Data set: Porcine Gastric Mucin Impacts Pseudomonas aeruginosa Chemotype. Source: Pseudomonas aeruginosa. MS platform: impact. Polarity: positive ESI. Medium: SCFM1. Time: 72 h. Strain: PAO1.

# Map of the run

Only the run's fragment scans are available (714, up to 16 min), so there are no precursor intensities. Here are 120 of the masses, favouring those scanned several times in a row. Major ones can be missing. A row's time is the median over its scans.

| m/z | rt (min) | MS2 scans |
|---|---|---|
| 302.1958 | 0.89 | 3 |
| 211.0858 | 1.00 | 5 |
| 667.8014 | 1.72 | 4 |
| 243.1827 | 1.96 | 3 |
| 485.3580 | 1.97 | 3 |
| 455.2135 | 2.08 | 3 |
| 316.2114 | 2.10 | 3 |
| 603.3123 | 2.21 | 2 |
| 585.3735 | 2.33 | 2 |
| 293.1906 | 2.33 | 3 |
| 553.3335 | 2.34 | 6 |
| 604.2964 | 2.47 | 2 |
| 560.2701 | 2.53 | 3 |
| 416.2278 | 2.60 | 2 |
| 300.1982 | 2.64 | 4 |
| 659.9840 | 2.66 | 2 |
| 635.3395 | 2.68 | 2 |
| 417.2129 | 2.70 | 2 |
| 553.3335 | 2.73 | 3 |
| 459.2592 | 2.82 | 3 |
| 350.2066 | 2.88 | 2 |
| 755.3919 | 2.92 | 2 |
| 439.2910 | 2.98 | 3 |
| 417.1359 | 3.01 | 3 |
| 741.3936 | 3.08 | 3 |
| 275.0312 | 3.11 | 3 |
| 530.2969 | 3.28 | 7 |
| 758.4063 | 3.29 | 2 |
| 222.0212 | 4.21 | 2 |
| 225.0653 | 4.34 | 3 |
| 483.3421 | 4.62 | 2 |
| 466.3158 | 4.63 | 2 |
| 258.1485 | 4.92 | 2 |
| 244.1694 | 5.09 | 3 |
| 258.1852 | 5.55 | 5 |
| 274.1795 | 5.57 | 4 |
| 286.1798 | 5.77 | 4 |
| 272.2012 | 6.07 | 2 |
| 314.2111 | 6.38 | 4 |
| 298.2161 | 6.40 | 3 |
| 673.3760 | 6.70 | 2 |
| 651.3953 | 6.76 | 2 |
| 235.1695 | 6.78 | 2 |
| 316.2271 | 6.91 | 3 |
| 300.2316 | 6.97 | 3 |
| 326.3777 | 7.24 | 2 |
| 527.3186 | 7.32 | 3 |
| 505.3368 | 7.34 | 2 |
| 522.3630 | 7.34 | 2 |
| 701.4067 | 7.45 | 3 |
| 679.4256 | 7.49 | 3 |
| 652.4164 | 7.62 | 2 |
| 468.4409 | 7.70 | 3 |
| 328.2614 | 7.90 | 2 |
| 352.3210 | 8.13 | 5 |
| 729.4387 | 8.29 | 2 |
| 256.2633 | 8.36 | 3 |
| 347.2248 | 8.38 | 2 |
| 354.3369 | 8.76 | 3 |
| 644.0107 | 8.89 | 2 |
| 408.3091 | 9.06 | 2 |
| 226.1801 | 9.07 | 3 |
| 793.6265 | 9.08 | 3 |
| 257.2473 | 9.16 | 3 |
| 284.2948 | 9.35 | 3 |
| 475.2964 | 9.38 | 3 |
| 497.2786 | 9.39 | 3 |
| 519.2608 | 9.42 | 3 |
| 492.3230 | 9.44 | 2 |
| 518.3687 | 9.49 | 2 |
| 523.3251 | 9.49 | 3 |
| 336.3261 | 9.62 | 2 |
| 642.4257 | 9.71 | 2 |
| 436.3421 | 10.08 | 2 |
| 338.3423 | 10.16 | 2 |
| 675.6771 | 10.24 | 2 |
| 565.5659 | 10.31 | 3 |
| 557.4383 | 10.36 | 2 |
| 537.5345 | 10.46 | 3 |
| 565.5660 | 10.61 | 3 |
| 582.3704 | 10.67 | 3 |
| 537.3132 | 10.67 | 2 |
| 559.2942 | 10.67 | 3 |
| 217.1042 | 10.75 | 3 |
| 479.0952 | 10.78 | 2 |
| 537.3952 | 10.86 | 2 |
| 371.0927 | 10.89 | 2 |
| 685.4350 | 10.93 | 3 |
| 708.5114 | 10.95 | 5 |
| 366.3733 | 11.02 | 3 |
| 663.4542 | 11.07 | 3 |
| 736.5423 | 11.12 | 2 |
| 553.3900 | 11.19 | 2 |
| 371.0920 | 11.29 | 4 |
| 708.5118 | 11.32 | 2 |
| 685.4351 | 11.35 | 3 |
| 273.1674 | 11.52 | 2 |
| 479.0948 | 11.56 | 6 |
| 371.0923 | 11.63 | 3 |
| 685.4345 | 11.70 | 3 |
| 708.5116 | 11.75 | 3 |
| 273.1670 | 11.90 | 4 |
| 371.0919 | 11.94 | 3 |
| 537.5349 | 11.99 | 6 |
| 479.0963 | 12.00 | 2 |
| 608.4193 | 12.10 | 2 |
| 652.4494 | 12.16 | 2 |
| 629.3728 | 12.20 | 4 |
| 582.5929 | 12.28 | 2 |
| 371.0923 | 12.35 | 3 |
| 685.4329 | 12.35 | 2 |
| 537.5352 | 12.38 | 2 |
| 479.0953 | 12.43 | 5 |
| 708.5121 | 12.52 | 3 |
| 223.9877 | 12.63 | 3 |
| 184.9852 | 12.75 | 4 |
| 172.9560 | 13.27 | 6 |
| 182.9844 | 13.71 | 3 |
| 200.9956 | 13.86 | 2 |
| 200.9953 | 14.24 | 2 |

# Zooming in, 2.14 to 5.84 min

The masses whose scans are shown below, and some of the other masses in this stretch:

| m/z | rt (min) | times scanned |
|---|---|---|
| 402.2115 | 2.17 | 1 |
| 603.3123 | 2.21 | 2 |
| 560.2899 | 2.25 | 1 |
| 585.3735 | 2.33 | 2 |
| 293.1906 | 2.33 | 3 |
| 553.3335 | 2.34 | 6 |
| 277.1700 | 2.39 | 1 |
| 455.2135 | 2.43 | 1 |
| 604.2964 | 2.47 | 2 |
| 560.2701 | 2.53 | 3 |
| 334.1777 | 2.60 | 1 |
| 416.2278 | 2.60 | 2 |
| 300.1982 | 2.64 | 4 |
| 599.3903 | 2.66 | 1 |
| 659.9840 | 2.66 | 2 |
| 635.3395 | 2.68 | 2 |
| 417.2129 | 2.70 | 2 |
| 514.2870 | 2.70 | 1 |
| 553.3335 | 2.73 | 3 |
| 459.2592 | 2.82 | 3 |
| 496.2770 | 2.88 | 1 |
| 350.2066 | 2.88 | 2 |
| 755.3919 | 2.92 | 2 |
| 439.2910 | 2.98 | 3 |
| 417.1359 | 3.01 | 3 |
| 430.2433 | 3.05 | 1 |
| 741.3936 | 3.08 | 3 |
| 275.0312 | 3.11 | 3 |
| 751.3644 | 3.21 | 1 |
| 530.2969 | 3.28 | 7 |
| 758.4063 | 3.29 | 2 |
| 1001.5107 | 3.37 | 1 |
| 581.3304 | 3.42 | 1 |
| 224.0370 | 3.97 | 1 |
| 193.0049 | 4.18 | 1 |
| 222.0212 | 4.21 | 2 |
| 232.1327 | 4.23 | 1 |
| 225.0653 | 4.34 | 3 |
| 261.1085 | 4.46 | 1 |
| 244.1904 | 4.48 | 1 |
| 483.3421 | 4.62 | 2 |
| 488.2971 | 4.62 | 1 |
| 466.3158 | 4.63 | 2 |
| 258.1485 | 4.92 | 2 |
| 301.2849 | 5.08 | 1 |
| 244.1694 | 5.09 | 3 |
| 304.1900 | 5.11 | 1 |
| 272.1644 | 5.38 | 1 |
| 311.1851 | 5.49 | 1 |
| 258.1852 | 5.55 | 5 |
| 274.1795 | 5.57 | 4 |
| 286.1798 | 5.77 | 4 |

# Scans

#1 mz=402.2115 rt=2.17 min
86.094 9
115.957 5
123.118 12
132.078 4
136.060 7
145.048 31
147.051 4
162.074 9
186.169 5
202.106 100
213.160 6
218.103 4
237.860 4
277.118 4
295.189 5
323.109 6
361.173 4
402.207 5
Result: Likely formula C19H31NO8 ([M+H]+, ion C19H32NO8+). Likely class: Carboxylic acids and derivatives. A better scan would help confirm this.
Chance of each structure for C19H31NO8 [M+H]+: CC1(C)CC(OC(=O)CCC(=O)O)CC(C)(C)N1CCOC(=O)CCC(=O)O (in silico) (18%); other (82%)
Peaks: 136.060 C4H10NO4+; 145.048 C6H9O4+; 162.074 C6H12NO4+; 202.106 C9H16NO4+; 218.103 C9H16NO5+; 295.189 C17H27O4+; 402.207 precursor

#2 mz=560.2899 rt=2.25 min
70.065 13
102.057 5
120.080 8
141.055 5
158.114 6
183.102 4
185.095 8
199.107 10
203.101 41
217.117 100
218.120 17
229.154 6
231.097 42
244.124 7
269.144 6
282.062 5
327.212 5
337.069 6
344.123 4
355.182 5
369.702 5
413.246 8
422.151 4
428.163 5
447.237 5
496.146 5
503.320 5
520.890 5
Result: Likely formula C24H41N5O10 ([M+H]+, ion C24H42N5O10+). Likely class: Polypeptides.
Chance of each structure for C24H41N5O10 [M+H]+: CCC(C)C(NC(=O)C(CCC(=O)O)NC(=O)C(N)C(C)O)C(=O)N1CCCC1C(=O)NC(C(=O)O)C(C)O (in silico) (10%); CC(C)CC(NC(=O)C(CCC(=O)O)NC(=O)C(N)C(C)O)C(=O)N1CCCC1C(=O)NC(C(=O)O)C(C)O (in silico) (5%); other (85%)
Peaks: 70.065 C4H8N+; 120.080 C8H10N+; 141.055 C7H9O3+; 185.095 C13H13O+; 199.107 C9H15N2O3+; 203.101 C8H15N2O4+; 217.117 C9H17N2O4+; 229.154 C11H21N2O3+; 231.097 C9H15N2O5+; 244.124 C5H18N5O6+; 269.144 C8H21N4O6+; 327.212 C13H31N2O7+; 355.182 C12H27N4O8+; 413.246 C17H37N2O9+; 422.151 C14H24N5O10+; 428.163 C18H26N3O9+

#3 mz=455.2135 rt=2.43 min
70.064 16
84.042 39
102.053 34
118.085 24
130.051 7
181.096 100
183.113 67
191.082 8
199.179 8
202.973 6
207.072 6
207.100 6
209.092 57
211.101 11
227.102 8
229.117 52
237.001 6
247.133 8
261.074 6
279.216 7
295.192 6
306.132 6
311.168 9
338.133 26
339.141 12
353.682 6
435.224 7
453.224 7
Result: Likely formula C20H30N4O8 ([M+H]+, ion C20H31N4O8+).
Chance of each structure for C20H32N4O9 [M+H-H2O]+: CC(C)C(NC(=O)C(CCC(=O)O)NC(=O)C1CCCN1C(=O)C(N)CCC(=O)O)C(=O)O (in silico) (10%); other (90%)
Peaks: 118.085 C5H12NO2+; 181.096 C9H13N2O2+; 183.113 C9H15N2O2+; 191.082 C10H11N2O2+; 199.179 C11H23N2O+; 207.072 C5H11N4O5+; 209.092 C10H13N2O3+; 227.102 C10H15N2O4+; 229.117 C10H17N2O4+; 247.133 C15H19O3+; 261.074 C14H13O5+; 295.192 C18H23N4+; 306.132 C16H20NO5+; 338.133 C15H20N3O6+

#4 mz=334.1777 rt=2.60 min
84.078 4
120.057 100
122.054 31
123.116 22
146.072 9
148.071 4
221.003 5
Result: Likely formula C16H28ClNO4 ([M+H]+, ion C16H29ClNO4+). A better scan would help confirm this.
Chance of each structure for C16H28ClNO4 [M+H]+: CC1(C)CC(OC(=O)CCCC(=O)O)CC(C)(C)N1CCCl (in silico) (10%); other (90%)
Peaks: 120.057 C5H11ClN+; 123.116 C9H15+; 146.072 C7H13ClN+

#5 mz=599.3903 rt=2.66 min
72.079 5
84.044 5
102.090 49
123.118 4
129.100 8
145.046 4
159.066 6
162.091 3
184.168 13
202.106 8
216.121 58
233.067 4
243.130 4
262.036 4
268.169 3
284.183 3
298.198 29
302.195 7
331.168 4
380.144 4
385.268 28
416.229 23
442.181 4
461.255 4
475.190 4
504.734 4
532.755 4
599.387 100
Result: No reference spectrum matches. No confident formula. Low-mass fragments fit 84.044 C4H6NO+.

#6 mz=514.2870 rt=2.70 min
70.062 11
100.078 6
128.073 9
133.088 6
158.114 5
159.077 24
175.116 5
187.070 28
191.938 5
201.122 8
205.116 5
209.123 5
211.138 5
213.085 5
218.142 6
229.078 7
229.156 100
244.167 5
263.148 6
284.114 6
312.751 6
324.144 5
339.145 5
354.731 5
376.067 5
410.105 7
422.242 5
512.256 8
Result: Likely formula C23H39N5O8 ([M+H]+, ion C23H40N5O8+). A better scan would help confirm this.
Peaks: 159.077 C6H11N2O3+; 201.122 C9H17N2O3+; 209.123 C6H17N4O4+; 211.138 C6H19N4O4+; 229.156 C14H19N3+•; 324.144 C16H22NO6+

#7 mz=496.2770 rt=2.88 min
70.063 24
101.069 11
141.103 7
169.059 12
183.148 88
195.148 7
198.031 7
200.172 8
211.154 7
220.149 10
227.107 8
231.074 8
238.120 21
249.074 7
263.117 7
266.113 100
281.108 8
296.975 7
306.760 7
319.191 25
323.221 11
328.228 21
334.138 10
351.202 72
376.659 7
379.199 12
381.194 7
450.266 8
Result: Likely formula C23H37N5O7 ([M+H]+, ion C23H38N5O7+). Likely class: Polypeptides. A better scan would help confirm this.
Chance of each structure for C23H37N5O7 [M+H]+: CCC(C)C(NC(=O)C1CCCN1C(=O)CNC(=O)C1CCC(=O)N1)C(=O)NC(C(=O)O)C(C)C (in silico) (13%); CC(C)CC(NC(=O)C1CCCN1C(=O)CNC(=O)C1CCC(=O)N1)C(=O)NC(C(=O)O)C(C)C (in silico) (3%); other (84%)
Peaks: 183.148 C10H19N2O+; 195.148 C11H19N2O+; 211.154 C10H19N4O+; 227.107 C15H15O2+; 249.074 C13H13O5+; 263.117 C17H15N2O+; 266.113 C12H16N3O4+; 281.108 C8H17N4O7+; 328.228 C21H30NO2+; 334.138 C16H20N3O5+; 351.202 C17H27N4O4+; 450.266 C22H36N5O5+ loss of CH2O2

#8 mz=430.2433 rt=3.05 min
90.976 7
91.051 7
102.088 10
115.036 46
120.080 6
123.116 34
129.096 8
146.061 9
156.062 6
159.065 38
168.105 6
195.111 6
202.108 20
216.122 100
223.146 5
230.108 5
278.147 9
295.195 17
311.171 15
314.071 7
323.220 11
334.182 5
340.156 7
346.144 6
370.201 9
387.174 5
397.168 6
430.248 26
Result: Likely COC(=O)CCC(=O)OCCN1C(C)(C)CC(OC(=O)CCC(=O)OC)CC1(C)C (C21H35NO8, [M+H]+). A better scan would help confirm this.
Chance of each structure for C21H35NO8 [M+H]+: COC(=O)CCC(=O)OCCN1C(C)(C)CC(OC(=O)CCC(=O)OC)CC1(C)C (73%); other (27%)
Peaks: 120.080 C8H10N+; 123.116 C9H15+; 159.065 C7H11O4+; 202.108 C9H16NO4+; 216.122 C10H18NO4+; 223.146 C17H19+; 311.171 C13H27O8+; 323.220 C19H31O4+

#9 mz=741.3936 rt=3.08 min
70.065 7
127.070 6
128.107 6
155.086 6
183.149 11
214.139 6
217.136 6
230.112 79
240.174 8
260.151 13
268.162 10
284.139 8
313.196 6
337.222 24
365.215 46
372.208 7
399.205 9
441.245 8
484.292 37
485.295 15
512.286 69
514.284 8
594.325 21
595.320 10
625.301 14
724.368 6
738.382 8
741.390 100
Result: [M+H]+ of C36H52N8O9; a weak lead is CCC(C)C(NC(=O)C1CCCN1C(=O)CNC(=O)C1CCCN1C(=O)C(N)Cc1ccccc1)C(=O)N1CCCC1C(=O)NC(CC(N)=O)C(=O)O or something close to it.
Peaks: 70.065 C4H8N+; 128.107 C7H14NO+; 155.086 C12H11+; 183.149 C10H19N2O+; 230.112 C9H16N3O4+; 240.174 C17H22N+; 284.139 C16H18N3O2+; 724.368 C36H50N7O9+ loss of NH3; 741.390 precursor

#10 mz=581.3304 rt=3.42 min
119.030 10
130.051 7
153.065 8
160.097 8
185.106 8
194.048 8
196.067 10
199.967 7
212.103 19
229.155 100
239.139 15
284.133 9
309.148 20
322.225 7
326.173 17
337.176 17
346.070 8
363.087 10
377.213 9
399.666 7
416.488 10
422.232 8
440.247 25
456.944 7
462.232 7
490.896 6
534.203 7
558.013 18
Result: Ion formula probably C27H45N6O8+. A better scan would help confirm this.
Peaks: 153.065 C7H9N2O2+; 160.097 C7H14NO3+; 185.106 C12H13N2+; 212.103 C9H14N3O3+; 229.155 C11H21N2O3+; 239.139 C12H19N2O3+; 309.148 C20H21O3+; 322.225 C21H28N3+; 326.173 C20H24NO3+; 337.176 C17H25N2O5+; 440.247 C20H34N5O6+; 462.232 C22H32N5O6+

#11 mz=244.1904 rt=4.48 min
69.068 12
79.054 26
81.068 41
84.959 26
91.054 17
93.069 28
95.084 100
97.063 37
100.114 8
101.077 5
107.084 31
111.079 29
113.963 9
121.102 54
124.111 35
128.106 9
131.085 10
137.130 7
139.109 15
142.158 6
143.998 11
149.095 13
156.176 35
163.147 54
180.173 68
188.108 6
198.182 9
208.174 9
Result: Likely formula C13H25NO3 ([M+H]+, ion C13H26NO3+).
Peaks: 79.054 C6H7+; 91.054 C7H7+; 93.069 C7H9+; 97.063 C6H9O+; 107.084 C8H11+; 111.079 C7H11O+; 121.102 C9H13+; 124.111 C8H14N+; 128.106 C7H14NO+; 131.085 C10H11+; 142.158 C9H20N+; 149.095 C10H13O+; 163.147 C12H19+; 180.173 C12H22N+ loss of CH2O2 + H2O

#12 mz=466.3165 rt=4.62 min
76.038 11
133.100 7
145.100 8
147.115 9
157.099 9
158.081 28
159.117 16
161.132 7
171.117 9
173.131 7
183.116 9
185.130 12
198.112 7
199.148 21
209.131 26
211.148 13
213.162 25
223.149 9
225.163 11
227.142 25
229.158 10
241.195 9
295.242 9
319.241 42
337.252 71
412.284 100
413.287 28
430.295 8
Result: Putatively glycocholic acid (C26H43NO6, [M+H]+): CC(CCC(=O)NCC(=O)O)C1CCC2C3C(O)CC4CC(O)CCC4(C)C3CC(O)C12C.
Peaks: 76.038 C2H6NO2+; 133.100 C10H13+; 145.100 C11H13+; 147.115 C11H15+; 158.081 C7H12NO3+; 159.117 C12H15+; 161.132 C12H17+; 171.117 C13H15+; 173.131 C13H17+; 183.116 C14H15+; 199.148 C15H19+; 209.131 C16H17+; 211.148 C16H19+; 213.162 C16H21+; 223.149 C17H19+; 225.163 C17H21+; 227.142 C16H19O+; 241.195 C18H25+; 319.241 C24H31+; 337.252 C24H33O+; 412.284 C26H38NO3+ loss of 3 H2O; 430.295 C26H40NO4+ loss of 2 H2O

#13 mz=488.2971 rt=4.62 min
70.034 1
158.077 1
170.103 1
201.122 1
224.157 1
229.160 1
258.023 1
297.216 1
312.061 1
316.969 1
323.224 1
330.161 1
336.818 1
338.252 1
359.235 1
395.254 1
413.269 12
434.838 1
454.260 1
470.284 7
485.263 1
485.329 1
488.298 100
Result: Appears at about the same time as scan 12, and the two masses fit one molecule, C26H43NO6, as [M+H]+ there and [M+Na]+ here. Likely glycocholic acid, CC(CCC(=O)NCC(=O)O)C1CCC2C3C(O)CC4CC(O)CCC4(C)C3CC(O)C12C or a close isomer (C26H43NO6, [M+Na]+). Likely class: Steroids and steroid derivatives.
Peaks: 229.160 C16H21O+; 297.216 C19H30NaO+; 338.252 C16H36NO6+; 413.269 C26H37O4+; 470.284 C26H41NNaO5+ loss of H2O; 488.298 precursor

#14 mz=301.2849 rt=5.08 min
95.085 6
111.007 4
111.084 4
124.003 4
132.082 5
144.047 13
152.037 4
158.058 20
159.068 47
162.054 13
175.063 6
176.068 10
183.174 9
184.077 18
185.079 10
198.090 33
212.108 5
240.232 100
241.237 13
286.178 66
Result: [M+H]+ of C17H36N2O2; a weak lead is lauramidopropyl dimethylamine oxide, CCCCCCCCCCCC(=O)NCCC[N+](C)(C)[O-] or something close to it. Much of the strong signal is not assigned to this ion.

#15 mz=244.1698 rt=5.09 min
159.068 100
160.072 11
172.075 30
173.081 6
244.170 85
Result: [M+H]+ of C16H21NO: HHQ, CCCCCCCc1cc(=O)c2ccccc2[nH]1. Likely class: Quinolines and derivatives.
Chance of each structure for C16H21NO [M+H]+: HHQ, CCCCCCCc1cc(=O)c2ccccc2[nH]1 (100%); other (0%)
Peaks: 159.068 C10H9NO+•; 172.075 C11H10NO+ loss of C5H12; 244.170 precursor

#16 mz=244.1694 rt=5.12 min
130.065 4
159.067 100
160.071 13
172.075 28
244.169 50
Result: [M+H]+ of C16H21NO: HHQ, CCCCCCCc1cc(=O)c2ccccc2[nH]1. Likely class: Quinolines and derivatives.
Chance of each structure for C16H21NO [M+H]+: HHQ, CCCCCCCc1cc(=O)c2ccccc2[nH]1 (100%); other (0%)
Peaks: 130.065 C9H8N+; 159.067 C10H9NO+•; 172.075 C11H10NO+ loss of C5H12; 244.169 precursor

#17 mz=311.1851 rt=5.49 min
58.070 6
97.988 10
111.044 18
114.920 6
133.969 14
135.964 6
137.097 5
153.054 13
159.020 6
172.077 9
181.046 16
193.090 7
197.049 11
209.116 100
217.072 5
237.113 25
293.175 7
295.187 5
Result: Ion formula probably C17H27O5+.
Peaks: 111.044 C6H7O2+; 137.097 C9H13O+; 153.054 C8H9O3+; 209.116 C12H17O3+; 237.113 C13H17O4+ loss of C4H10O; 293.175 C17H25O4+ loss of H2O

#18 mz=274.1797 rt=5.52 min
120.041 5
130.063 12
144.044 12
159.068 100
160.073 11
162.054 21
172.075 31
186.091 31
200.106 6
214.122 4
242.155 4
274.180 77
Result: Likely formula C17H23NO2 ([M+H]+, ion C17H24NO2+). Likely class: Quinolines and derivatives.
Chance of each structure for C17H23NO2 [M+H]+: 2-n-octyl-4-hydroxyquinoline N-oxide, CCCCCCCCc1cc(O)c2ccccc2[n+]1[O-] (48%); 2-heptyl-1-methoxy-4(1H)-quinolinone, CCCCCCCc1cc(=O)c2ccccc2n1OC (5%); other (47%)
Peaks: 144.044 C9H6NO+; 159.068 C10H9NO+•; 162.054 C9H8NO2+; 172.075 C11H10NO+; 186.091 C12H12NO+ loss of C5H12O; 200.106 C13H14NO+ loss of C4H10O; 214.122 C14H16NO+ loss of C3H8O; 274.180 precursor

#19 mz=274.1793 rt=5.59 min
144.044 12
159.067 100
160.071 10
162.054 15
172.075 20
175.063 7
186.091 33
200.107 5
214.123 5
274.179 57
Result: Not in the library, but it fragments like 2-Nonylquinolin-4(1h)-One (CCCCCCCCCc1cc(=O)c2ccccc2[nH]1) offset by +1.9793 = +O -CH2. (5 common, 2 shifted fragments) So [M+H]+ of C17H23NO2. The scaffold is a hypothesis.
Peaks: 159.067 C10H9NO+•; 162.054 C9H8NO2+; 172.075 C11H10NO+; 186.091 C12H12NO+ loss of C5H12O; 214.123 C14H16NO+ loss of C3H8O; 274.179 precursor

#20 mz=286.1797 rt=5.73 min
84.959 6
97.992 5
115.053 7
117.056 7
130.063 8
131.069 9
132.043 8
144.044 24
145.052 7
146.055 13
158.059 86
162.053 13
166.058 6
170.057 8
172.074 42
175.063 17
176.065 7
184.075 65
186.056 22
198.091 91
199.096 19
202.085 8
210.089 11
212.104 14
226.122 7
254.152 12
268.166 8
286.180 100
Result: Level 4: C18H23NO2 | [M+H]+.
Peaks: 115.053 C9H7+; 132.043 C8H6NO+; 144.044 C9H6NO+; 158.059 C10H8NO+; 162.053 C9H8NO2+; 172.074 C11H10NO+; 175.063 C10H9NO2+•; 184.075 C12H10NO+; 198.091 C13H12NO+ loss of C5H12O; 202.085 C12H12NO2+ loss of C6H12; 226.122 C15H16NO+ loss of C3H8O; 254.152 C17H20NO+ loss of CH4O; 286.180 precursor

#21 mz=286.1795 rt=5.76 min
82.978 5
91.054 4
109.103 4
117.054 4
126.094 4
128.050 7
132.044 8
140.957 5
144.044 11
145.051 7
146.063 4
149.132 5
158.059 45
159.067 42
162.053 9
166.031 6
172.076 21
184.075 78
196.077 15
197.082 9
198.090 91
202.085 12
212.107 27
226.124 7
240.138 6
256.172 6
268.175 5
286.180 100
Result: [M+H]+ of C18H23NO2; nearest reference CCCCCC=CCc1c(C)c(O)c2ccccc2[n+]1[O-], or a close isomer.
Peaks: 128.050 C9H6N+; 132.044 C8H6NO+; 144.044 C9H6NO+; 158.059 C10H8NO+; 159.067 C10H9NO+•; 162.053 C9H8NO2+; 172.076 C11H10NO+; 184.075 C12H10NO+; 197.082 C13H11NO+•; 198.090 C13H12NO+ loss of C5H12O; 202.085 C12H12NO2+ loss of C6H12; 212.107 C14H14NO+ loss of C4H10O; 240.138 C16H18NO+ loss of C2H6O; 286.180 precursor

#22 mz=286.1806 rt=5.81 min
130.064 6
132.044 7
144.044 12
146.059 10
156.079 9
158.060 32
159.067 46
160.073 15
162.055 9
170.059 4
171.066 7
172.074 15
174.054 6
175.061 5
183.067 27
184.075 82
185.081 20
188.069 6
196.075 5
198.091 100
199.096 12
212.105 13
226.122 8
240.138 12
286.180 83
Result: Level 2: C18H23NO2 | [M+H]+ | CCCCCC=CCc1c(C)c(O)c2ccccc2[n+]1[O-].
Peaks: 130.064 C9H8N+; 132.044 C8H6NO+; 144.044 C9H6NO+; 146.059 C9H8NO+; 156.079 C11H10N+; 158.060 C10H8NO+; 159.067 C10H9NO+•; 162.055 C9H8NO2+; 172.074 C11H10NO+; 174.054 C10H8NO2+; 183.067 C12H9NO+•; 184.075 C12H10NO+; 188.069 C11H10NO2+ loss of C7H14; 198.091 C13H12NO+ loss of C5H12O; 212.105 C14H14NO+ loss of C4H10O; 226.122 C15H16NO+ loss of C3H8O; 240.138 C16H18NO+ loss of C2H6O; 286.180 precursor

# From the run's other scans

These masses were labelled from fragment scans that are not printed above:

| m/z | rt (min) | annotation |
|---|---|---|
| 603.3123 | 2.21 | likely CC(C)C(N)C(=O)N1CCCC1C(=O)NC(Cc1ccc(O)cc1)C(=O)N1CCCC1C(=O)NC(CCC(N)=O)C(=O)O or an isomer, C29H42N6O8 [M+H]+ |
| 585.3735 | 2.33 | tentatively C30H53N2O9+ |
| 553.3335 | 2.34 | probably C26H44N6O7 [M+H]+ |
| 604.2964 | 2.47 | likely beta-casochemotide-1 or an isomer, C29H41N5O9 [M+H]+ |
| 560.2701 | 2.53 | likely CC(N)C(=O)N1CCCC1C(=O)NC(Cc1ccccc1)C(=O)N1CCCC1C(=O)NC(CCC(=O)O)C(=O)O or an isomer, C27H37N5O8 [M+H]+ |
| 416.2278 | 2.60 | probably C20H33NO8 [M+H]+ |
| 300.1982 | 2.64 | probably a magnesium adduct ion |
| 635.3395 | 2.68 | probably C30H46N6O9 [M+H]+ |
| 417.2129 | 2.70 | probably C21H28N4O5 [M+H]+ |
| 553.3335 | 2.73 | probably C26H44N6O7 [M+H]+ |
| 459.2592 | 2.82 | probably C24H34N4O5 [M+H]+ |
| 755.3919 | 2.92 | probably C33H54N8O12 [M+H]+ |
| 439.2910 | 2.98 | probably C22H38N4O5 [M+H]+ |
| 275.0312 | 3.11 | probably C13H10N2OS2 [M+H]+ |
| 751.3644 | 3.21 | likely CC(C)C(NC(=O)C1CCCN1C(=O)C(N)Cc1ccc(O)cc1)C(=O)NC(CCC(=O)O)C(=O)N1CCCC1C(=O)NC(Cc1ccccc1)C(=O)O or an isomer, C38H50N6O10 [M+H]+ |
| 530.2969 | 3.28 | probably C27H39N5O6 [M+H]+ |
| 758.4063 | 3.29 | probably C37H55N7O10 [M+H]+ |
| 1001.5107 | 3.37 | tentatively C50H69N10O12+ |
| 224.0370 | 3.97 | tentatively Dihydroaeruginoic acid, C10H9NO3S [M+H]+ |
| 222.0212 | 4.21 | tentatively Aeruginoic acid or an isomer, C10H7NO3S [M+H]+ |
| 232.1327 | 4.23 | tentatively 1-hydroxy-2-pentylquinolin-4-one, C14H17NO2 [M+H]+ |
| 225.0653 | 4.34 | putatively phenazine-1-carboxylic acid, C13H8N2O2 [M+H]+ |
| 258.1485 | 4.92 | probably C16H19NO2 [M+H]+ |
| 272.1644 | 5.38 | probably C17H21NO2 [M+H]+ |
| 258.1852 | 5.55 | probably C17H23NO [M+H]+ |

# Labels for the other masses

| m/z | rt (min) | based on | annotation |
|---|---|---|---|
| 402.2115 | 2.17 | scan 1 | probably C19H31NO8 [M+H]+ |
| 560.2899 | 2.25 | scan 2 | probably C24H41N5O10 [M+H]+ |
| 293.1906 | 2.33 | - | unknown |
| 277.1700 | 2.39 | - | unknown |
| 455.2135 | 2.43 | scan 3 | probably C20H30N4O8 [M+H]+ |
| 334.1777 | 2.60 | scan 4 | probably C16H28ClNO4 [M+H]+ |
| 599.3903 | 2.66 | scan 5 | unknown |
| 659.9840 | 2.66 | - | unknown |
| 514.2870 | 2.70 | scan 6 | probably C23H39N5O8 [M+H]+ |
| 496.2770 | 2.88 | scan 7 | probably C23H37N5O7 [M+H]+ |
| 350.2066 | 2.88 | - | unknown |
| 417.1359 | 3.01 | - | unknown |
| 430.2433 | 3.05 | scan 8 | likely COC(=O)CCC(=O)OCCN1C(C)(C)CC(OC(=O)CCC(=O)OC)CC1(C)C, C21H35NO8 [M+H]+, usually a lab contaminant |
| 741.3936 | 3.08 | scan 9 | tentatively CCC(C)C(NC(=O)C1CCCN1C(=O)CNC(=O)C1CCCN1C(=O)C(N)Cc1ccccc1)C(=O)N1CCCC1C(=O)NC(CC(N)=O)C(=O)O or an isomer, C36H52N8O9 [M+H]+ |
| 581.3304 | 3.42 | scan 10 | tentatively C27H45N6O8+ |
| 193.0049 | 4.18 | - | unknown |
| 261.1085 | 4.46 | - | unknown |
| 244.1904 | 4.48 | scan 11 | probably C13H25NO3 [M+H]+ |
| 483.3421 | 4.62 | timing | probably [M+NH4]+ of the molecule that gives 466.3158 (putatively glycocholic acid) |
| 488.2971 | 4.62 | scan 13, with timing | probably [M+Na]+ of the molecule that gives 466.3158 (putatively glycocholic acid) |
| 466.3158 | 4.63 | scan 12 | putatively glycocholic acid, C26H43NO6 [M+H]+ |
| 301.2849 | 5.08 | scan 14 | tentatively lauramidopropyl dimethylamine oxide or an isomer, C17H36N2O2 [M+H]+ (the spectrum may be mixed), usually a lab contaminant |
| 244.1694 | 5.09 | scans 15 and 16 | HHQ, C16H21NO [M+H]+ |
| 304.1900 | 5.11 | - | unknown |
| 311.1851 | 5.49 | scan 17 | tentatively C17H27O5+ |
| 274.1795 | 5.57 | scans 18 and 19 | probably C17H23NO2 [M+H]+ |
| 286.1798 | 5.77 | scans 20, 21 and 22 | putatively CCCCCC=CCc1c(C)c(O)c2ccccc2[n+]1[O-], C18H23NO2 [M+H]+ |

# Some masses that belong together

- At 4.63 min, 3 masses probably come from one molecule, putatively glycocholic acid (C26H43NO6): 466.3158 [M+H]+, 488.2971 [M+Na]+ and 483.3421 [M+NH4]+.